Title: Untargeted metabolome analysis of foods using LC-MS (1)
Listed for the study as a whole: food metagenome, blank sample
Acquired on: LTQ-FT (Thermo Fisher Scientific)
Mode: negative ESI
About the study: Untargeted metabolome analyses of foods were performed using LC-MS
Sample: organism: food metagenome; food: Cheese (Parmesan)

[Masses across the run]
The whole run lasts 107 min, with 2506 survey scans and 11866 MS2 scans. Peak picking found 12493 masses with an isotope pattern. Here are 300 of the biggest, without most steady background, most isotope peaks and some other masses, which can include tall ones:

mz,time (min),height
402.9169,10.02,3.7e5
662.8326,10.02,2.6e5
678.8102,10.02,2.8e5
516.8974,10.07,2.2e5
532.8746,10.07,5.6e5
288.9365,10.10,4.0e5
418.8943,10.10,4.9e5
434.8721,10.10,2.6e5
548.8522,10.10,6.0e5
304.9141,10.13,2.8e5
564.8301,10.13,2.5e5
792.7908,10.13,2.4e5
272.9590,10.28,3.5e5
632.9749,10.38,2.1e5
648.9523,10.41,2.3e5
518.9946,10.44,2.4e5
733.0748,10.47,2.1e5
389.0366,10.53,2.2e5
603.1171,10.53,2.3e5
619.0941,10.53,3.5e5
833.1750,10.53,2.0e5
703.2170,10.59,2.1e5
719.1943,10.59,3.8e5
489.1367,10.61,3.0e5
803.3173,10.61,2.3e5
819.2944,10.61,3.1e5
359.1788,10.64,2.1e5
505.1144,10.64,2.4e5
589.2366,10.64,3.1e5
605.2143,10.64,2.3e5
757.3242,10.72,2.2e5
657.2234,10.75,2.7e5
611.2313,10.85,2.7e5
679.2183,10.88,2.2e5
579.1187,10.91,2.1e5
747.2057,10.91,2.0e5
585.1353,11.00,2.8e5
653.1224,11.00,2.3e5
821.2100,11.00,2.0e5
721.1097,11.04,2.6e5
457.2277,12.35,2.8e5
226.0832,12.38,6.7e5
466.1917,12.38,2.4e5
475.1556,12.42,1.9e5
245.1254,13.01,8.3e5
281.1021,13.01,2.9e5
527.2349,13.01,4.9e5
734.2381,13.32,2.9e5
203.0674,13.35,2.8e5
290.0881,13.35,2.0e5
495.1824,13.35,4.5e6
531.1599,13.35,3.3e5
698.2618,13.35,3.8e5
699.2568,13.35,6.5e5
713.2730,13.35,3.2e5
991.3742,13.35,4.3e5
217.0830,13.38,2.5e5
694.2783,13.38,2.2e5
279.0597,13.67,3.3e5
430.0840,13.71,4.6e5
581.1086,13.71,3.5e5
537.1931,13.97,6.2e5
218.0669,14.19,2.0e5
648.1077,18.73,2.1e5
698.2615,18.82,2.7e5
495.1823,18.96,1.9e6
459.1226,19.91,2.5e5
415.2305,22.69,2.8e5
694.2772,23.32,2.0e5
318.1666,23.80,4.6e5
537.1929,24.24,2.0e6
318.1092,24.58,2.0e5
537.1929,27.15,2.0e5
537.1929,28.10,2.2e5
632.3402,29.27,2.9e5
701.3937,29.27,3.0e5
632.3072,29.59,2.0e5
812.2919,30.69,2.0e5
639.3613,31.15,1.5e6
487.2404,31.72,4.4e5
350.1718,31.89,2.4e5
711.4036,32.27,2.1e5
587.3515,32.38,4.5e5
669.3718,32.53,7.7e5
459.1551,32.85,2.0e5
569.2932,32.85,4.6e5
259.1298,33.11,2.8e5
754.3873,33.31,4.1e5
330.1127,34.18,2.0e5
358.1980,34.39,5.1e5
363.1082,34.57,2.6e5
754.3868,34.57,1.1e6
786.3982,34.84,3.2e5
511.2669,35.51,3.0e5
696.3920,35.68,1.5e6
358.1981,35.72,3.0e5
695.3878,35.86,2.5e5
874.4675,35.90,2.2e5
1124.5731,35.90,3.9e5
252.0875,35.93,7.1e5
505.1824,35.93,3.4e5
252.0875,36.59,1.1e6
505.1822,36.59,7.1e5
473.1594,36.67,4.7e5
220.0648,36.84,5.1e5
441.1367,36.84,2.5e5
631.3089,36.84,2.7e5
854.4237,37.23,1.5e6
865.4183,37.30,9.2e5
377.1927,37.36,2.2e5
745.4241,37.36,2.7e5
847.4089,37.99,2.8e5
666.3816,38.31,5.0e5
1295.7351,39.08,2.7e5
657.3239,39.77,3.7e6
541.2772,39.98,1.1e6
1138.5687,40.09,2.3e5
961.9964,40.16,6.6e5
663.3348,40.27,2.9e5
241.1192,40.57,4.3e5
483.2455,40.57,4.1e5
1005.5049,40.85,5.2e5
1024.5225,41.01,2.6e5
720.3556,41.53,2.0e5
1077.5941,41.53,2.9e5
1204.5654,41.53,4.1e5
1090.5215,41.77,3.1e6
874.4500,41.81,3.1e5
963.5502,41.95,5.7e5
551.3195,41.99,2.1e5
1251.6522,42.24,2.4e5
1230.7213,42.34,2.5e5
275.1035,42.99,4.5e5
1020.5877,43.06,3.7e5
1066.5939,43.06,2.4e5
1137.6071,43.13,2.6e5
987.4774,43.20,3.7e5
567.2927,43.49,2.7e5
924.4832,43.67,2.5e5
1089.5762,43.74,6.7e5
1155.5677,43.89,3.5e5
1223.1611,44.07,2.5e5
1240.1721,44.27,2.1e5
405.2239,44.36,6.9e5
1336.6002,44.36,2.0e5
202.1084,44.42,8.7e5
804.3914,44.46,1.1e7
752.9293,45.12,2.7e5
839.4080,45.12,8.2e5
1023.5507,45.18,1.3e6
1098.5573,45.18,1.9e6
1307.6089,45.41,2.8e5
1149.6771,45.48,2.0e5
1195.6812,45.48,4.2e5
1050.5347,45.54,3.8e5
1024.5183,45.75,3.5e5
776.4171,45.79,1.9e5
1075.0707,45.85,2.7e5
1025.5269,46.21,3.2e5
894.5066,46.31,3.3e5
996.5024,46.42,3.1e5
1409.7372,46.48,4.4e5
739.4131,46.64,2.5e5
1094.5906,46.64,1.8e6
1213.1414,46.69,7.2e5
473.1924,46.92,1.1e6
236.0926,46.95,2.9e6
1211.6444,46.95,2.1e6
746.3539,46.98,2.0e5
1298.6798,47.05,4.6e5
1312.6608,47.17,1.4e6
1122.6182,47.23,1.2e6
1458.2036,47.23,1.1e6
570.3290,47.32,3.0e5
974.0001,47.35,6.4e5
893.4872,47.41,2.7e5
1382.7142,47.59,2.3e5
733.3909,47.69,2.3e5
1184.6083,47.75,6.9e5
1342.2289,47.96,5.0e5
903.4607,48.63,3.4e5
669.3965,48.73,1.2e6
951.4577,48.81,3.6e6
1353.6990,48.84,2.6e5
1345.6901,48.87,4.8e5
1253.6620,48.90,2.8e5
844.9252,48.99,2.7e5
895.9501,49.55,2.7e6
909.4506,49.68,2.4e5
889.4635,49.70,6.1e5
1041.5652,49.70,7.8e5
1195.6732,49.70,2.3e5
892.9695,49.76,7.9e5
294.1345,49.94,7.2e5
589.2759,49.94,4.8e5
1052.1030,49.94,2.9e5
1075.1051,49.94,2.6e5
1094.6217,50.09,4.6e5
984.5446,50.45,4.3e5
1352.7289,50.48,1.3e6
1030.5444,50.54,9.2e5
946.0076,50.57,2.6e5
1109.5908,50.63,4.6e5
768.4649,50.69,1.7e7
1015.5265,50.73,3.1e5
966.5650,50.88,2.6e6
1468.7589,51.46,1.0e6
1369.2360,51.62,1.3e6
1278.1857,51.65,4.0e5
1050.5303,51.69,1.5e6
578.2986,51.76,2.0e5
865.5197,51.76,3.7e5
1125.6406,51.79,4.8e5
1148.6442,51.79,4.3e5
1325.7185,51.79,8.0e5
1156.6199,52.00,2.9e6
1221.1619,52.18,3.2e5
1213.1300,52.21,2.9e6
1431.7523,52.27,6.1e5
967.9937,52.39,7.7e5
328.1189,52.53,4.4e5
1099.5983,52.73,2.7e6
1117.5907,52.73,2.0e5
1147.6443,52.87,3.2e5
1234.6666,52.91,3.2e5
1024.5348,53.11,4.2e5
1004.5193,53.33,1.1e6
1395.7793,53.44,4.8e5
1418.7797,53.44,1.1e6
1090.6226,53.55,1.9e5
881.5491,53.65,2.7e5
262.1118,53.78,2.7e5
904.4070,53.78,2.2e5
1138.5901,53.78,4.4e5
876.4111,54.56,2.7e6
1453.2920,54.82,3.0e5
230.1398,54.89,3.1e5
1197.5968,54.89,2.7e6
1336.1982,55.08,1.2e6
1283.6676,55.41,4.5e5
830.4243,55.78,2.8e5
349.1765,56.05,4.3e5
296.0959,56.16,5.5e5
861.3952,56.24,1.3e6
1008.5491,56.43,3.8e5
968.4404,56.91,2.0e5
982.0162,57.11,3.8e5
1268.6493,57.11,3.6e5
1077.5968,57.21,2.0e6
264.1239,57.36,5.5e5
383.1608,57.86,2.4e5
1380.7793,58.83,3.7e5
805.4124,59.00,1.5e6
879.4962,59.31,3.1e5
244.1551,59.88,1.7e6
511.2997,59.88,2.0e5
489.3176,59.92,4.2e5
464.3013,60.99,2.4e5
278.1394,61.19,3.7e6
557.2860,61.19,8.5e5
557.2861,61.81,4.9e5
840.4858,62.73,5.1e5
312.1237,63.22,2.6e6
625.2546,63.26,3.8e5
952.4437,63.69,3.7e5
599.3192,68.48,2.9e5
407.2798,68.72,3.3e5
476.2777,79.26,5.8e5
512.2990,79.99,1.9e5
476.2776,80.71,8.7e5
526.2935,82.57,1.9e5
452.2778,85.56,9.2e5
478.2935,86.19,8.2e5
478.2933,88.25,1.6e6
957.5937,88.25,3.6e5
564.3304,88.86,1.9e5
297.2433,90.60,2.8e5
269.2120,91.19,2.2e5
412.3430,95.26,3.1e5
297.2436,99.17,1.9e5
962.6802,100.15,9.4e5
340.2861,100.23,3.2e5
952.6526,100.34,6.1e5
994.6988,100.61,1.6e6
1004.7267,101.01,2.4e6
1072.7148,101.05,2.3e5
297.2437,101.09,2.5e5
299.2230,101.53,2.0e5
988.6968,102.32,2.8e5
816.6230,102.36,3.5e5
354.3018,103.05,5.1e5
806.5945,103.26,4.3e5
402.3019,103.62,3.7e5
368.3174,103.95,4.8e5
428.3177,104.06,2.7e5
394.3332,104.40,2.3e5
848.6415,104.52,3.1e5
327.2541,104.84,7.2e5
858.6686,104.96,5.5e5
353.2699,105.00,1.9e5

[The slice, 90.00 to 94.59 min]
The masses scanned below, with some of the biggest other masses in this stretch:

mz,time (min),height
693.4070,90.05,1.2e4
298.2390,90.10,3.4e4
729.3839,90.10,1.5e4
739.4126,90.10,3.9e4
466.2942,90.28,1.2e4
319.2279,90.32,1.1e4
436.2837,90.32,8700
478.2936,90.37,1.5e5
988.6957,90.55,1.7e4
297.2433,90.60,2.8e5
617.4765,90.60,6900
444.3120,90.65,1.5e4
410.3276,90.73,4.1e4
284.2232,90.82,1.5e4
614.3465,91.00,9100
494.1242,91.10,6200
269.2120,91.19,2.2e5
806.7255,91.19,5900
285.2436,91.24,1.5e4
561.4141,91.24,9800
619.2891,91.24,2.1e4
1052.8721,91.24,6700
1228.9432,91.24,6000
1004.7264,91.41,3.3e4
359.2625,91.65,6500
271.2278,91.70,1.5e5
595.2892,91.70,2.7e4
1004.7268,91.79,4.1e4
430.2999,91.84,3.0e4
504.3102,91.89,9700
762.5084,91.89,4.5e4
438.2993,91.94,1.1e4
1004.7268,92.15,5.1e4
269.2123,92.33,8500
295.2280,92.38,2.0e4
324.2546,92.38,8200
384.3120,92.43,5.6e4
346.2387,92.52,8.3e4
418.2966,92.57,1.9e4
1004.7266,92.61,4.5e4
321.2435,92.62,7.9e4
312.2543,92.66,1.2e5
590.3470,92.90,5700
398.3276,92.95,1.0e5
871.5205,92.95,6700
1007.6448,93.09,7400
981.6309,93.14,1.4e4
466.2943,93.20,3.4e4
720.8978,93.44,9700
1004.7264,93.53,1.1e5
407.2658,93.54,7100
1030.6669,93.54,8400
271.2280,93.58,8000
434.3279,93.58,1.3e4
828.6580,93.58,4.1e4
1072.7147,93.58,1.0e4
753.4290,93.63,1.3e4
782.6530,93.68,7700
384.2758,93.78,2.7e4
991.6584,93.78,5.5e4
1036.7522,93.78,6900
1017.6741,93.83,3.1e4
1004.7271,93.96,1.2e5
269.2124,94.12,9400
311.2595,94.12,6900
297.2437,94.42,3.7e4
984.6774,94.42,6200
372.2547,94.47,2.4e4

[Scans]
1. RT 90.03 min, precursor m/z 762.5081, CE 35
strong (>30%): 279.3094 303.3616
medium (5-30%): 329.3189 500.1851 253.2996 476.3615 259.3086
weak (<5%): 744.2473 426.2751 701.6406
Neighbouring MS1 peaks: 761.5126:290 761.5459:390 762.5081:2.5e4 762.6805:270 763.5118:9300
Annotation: Best ion formula, uncertain: C43H73NO8P-. This scan alone may not settle the call. Some main peaks are unassigned, so the spectrum may be mixed.

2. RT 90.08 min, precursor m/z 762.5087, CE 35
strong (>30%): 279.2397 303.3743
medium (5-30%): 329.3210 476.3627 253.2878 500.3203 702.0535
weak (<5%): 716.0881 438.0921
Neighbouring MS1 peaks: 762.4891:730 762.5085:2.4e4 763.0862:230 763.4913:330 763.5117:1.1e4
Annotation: Best ion formula, uncertain: C43H73NO8P-. Some main peaks are unassigned, so the spectrum may be mixed.

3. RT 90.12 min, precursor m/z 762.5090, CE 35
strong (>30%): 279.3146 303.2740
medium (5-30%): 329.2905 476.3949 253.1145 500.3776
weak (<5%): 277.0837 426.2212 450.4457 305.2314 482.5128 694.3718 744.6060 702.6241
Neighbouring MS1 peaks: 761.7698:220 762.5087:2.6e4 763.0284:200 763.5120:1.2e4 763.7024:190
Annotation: Best ion formula, uncertain: C43H73NO8P-. This scan alone may not settle the call. Some main peaks are unassigned, so the spectrum may be mixed.

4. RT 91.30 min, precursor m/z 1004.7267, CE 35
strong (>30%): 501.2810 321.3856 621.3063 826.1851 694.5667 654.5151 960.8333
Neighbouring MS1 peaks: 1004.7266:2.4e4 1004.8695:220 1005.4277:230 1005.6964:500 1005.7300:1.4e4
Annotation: Best ion formula, uncertain: C54H102NO15-. Confidence 0.52.
Peaks:
654.5151: C34H72NO10-
694.5667: C41H76NO7-

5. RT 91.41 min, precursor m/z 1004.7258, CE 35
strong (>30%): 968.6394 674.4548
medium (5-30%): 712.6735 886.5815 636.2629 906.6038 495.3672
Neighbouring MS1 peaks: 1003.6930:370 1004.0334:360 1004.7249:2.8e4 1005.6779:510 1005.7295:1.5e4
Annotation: Best ion formula, uncertain: C54H102NO15-. Some main peaks are unassigned, so the spectrum may be mixed.

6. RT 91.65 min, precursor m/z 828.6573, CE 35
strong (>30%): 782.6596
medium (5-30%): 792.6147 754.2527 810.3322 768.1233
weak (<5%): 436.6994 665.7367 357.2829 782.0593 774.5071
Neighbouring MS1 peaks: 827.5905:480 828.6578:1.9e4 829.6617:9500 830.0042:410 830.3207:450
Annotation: Best ion formula, uncertain: C47H90NO10-.

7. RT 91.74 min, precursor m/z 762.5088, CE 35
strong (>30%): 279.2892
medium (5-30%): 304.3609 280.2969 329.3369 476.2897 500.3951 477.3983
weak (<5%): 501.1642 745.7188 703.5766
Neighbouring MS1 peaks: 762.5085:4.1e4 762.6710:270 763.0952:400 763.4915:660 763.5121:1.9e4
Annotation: Best ion formula, uncertain: C43H73NO8P-. This scan alone may not settle the call. Some main peaks are unassigned, so the spectrum may be mixed.

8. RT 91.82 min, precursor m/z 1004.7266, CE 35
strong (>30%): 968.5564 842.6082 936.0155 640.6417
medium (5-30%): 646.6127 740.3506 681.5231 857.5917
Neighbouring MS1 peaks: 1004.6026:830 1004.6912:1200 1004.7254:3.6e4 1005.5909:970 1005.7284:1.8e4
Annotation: Best ion formula, uncertain: C54H102NO15-. Some main peaks are unassigned, so the spectrum may be mixed.

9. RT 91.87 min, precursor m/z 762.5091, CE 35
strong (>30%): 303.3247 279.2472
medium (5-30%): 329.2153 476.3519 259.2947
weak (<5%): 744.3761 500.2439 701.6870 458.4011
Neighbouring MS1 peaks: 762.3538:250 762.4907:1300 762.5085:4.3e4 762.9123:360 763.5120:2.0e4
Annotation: Best ion formula, uncertain: C43H73NO8P-. This scan alone may not settle the call. Confidence 0.72.
Peaks:
500.2439: C24H39NO8P-

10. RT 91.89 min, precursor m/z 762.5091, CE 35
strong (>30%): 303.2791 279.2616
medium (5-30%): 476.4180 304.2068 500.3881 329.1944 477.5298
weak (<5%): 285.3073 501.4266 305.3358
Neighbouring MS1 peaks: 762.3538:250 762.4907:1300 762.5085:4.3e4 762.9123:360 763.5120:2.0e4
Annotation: Tentatively the lipid PE 38:6 (C43H74NO8P, [M-H]-). This scan alone may not settle the call. Confidence 0.69.
Peaks:
500.3881: C28H55NO4P-

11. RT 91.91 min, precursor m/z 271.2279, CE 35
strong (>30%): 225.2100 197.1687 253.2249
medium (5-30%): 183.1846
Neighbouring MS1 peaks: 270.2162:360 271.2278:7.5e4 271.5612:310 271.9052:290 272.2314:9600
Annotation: The ion is C16H31O3-. This scan alone may not settle the call. Some main peaks are unassigned, so the spectrum may be mixed.

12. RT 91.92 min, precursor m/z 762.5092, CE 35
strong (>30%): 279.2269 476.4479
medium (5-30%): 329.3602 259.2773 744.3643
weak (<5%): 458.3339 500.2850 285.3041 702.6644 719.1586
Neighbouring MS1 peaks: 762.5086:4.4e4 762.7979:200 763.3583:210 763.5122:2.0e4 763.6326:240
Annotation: Ion C43H73NO8P-, likely [M-H]- of C43H74NO8P; structure open. Confidence 0.74. Class: Glycerophospholipids.
Peaks:
476.4479: C31H58NO2-

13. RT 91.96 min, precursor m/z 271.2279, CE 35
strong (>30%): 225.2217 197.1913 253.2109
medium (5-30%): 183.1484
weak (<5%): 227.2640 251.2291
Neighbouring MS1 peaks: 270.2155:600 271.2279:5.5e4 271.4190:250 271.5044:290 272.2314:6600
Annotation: The ion is C16H31O3-. Confidence 1.00. Class: Fatty Acyls.
Peaks:
197.1913: C13H25O- loss of C3H6O2
225.2217: C15H29O- loss of CH2O2

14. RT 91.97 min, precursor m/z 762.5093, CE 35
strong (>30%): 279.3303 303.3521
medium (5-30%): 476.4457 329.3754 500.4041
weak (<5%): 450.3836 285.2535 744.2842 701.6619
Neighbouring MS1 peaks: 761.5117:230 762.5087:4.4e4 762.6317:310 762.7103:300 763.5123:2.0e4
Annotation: Best ion formula, uncertain: C43H73NO8P-. This scan alone may not settle the call. Some main peaks are unassigned, so the spectrum may be mixed.

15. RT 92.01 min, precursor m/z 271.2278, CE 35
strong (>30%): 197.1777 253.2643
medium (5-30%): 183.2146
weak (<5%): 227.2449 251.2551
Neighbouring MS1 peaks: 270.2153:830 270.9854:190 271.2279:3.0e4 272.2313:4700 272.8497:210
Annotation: The ion is C16H31O3-. This scan alone may not settle the call. Some main peaks are unassigned, so the spectrum may be mixed.

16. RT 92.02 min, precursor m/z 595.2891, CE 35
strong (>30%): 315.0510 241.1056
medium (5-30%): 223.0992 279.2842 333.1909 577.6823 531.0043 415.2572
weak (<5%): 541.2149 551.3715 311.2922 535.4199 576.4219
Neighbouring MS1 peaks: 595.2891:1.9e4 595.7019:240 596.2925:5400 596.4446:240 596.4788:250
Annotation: Best ion formula, uncertain: C27H48O12P-. Confidence 0.57.
Peaks:
223.0992: C12H15O4-
333.1909: C16H29O7-

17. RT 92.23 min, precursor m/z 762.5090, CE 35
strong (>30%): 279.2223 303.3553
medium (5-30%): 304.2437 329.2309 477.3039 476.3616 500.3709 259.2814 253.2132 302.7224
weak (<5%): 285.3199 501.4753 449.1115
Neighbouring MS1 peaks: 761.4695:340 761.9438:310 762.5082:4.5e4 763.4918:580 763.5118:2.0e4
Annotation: Tentatively the lipid PE O-38:7;O (C43H74NO8P, [M-H]-). Confidence 0.57.
Peaks:
329.2309: C18H33O5-

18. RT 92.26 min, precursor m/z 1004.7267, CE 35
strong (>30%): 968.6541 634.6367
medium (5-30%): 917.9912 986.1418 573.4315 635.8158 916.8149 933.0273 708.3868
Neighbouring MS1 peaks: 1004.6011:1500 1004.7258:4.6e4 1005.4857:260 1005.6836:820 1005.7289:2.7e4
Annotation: Best ion formula, uncertain: C54H102NO15-. Some main peaks are unassigned, so the spectrum may be mixed.

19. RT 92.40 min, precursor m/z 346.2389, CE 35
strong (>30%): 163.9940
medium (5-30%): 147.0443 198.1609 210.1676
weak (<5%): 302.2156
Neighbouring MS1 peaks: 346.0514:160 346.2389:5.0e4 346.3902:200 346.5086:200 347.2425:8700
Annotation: Best ion formula, uncertain: C21H32NO3-. Some main peaks are unassigned, so the spectrum may be mixed.

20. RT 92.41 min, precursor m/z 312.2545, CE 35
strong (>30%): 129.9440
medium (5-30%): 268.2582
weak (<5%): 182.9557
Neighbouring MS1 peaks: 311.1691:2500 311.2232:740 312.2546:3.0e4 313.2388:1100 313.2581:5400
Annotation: Best ion formula, uncertain: C18H34NO3-. Some main peaks are unassigned, so the spectrum may be mixed.

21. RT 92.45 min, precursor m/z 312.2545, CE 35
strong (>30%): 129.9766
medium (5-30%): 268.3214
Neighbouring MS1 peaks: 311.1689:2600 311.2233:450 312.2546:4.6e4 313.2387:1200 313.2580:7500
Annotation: Best ion formula, uncertain: C18H34NO3-. Some main peaks are unassigned, so the spectrum may be mixed.

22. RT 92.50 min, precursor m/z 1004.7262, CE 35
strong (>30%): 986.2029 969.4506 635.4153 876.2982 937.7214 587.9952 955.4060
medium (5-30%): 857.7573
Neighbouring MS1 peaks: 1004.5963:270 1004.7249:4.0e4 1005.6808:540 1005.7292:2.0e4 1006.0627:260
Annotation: Best ion formula, uncertain: C54H102NO15-. Some main peaks are unassigned, so the spectrum may be mixed.

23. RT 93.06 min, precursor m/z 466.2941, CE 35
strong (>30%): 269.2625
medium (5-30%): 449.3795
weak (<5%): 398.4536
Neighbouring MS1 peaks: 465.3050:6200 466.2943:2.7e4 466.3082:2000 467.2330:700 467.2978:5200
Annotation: Best ion formula, uncertain: C22H45NO7P-.

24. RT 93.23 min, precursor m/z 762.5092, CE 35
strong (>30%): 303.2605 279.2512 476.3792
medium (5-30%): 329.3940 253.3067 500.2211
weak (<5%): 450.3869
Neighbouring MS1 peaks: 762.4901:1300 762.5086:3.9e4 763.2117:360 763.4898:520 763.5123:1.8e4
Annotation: Best ion formula, uncertain: C43H73NO8P-. This scan alone may not settle the call. Some main peaks are unassigned, so the spectrum may be mixed.

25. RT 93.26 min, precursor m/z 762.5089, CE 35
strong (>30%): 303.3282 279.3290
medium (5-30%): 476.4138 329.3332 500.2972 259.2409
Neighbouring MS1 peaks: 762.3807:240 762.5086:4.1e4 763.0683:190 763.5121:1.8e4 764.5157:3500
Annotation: Best ion formula, uncertain: C43H73NO8P-. This scan alone may not settle the call. Some main peaks are unassigned, so the spectrum may be mixed.

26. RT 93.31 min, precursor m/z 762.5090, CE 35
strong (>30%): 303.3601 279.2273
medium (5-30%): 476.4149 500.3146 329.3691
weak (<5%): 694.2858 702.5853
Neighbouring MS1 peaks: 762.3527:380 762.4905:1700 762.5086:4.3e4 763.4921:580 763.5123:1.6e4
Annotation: Best ion formula, uncertain: C43H73NO8P-. Some main peaks are unassigned, so the spectrum may be mixed.

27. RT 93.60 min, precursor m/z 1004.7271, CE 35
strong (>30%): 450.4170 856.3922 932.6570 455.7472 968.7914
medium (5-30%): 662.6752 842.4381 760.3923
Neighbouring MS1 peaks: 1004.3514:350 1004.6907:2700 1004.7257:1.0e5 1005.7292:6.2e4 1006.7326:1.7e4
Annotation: Best ion formula, uncertain: C54H102NO15-. Some main peaks are unassigned, so the spectrum may be mixed.

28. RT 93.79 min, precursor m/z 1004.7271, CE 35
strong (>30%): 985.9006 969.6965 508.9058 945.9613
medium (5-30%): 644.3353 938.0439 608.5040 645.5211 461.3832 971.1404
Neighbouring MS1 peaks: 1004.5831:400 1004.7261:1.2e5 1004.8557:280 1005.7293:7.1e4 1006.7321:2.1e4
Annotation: Best ion formula, uncertain: C54H102NO15-. Some main peaks are unassigned, so the spectrum may be mixed.

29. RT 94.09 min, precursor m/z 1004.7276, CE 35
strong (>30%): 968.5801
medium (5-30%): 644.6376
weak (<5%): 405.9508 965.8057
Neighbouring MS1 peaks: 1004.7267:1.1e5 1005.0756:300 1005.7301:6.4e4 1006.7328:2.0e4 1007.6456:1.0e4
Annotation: Best ion formula, uncertain: C54H102NO15-. Some main peaks are unassigned, so the spectrum may be mixed.

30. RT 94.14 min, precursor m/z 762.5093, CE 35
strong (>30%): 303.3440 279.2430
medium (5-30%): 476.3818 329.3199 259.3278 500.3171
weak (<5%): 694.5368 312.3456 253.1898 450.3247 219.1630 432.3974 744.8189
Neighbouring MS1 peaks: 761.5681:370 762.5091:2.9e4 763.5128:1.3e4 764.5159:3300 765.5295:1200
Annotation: Best ion formula, uncertain: C43H73NO8P-. Some main peaks are unassigned, so the spectrum may be mixed.

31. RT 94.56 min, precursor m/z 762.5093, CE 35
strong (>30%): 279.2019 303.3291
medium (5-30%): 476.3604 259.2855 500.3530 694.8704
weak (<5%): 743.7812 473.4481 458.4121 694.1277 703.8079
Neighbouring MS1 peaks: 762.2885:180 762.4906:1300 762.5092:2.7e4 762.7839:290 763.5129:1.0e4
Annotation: Tentatively the lipid PE 38:6 (C43H74NO8P, [M-H]-).

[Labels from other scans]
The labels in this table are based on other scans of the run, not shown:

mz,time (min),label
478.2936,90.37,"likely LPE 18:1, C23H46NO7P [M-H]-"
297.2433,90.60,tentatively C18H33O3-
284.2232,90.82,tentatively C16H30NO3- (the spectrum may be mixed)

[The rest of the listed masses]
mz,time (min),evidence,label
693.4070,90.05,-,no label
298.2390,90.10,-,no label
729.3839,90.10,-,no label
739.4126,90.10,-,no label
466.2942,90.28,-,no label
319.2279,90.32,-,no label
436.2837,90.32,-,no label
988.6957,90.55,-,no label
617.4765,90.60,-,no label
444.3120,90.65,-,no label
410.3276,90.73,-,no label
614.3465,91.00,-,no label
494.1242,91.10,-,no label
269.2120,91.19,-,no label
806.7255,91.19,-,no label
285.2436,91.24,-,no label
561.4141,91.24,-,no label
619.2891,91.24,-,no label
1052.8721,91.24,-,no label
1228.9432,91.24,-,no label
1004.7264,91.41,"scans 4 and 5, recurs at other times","tentatively C54H102NO15- (perhaps background, or a peak's tail)"
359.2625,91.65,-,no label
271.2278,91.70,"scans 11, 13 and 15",probably C16H31O3- (the spectrum may be mixed)
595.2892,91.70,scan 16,tentatively C27H48O12P-
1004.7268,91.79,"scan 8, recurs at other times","tentatively C54H102NO15- (the spectrum may be mixed) (perhaps background, or a peak's tail)"
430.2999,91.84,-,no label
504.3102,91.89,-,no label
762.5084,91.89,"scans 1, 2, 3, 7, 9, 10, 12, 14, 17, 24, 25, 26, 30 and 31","tentatively PE 38:6, C43H74NO8P [M-H]-"
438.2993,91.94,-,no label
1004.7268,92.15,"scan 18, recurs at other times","tentatively C54H102NO15- (the spectrum may be mixed) (perhaps background, or a peak's tail)"
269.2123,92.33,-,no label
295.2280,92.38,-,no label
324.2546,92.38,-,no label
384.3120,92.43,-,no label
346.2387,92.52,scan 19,tentatively C21H32NO3- (the spectrum may be mixed)
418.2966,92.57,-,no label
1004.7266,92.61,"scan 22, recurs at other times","tentatively C54H102NO15- (the spectrum may be mixed) (perhaps background, or a peak's tail)"
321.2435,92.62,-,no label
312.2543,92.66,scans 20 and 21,tentatively C18H34NO3- (the spectrum may be mixed)
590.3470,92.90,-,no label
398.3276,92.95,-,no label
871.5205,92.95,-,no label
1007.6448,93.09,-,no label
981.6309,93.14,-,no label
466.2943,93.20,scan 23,tentatively C22H45NO7P-
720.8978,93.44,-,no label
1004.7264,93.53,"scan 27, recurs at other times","tentatively C54H102NO15- (the spectrum may be mixed) (perhaps background, or a peak's tail)"
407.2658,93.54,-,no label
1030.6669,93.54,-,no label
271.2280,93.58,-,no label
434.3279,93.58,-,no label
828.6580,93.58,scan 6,tentatively C47H90NO10-
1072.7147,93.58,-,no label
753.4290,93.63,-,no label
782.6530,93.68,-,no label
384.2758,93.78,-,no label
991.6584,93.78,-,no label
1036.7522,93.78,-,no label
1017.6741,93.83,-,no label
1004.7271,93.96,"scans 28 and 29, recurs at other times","tentatively C54H102NO15- (the spectrum may be mixed) (perhaps background, or a peak's tail)"
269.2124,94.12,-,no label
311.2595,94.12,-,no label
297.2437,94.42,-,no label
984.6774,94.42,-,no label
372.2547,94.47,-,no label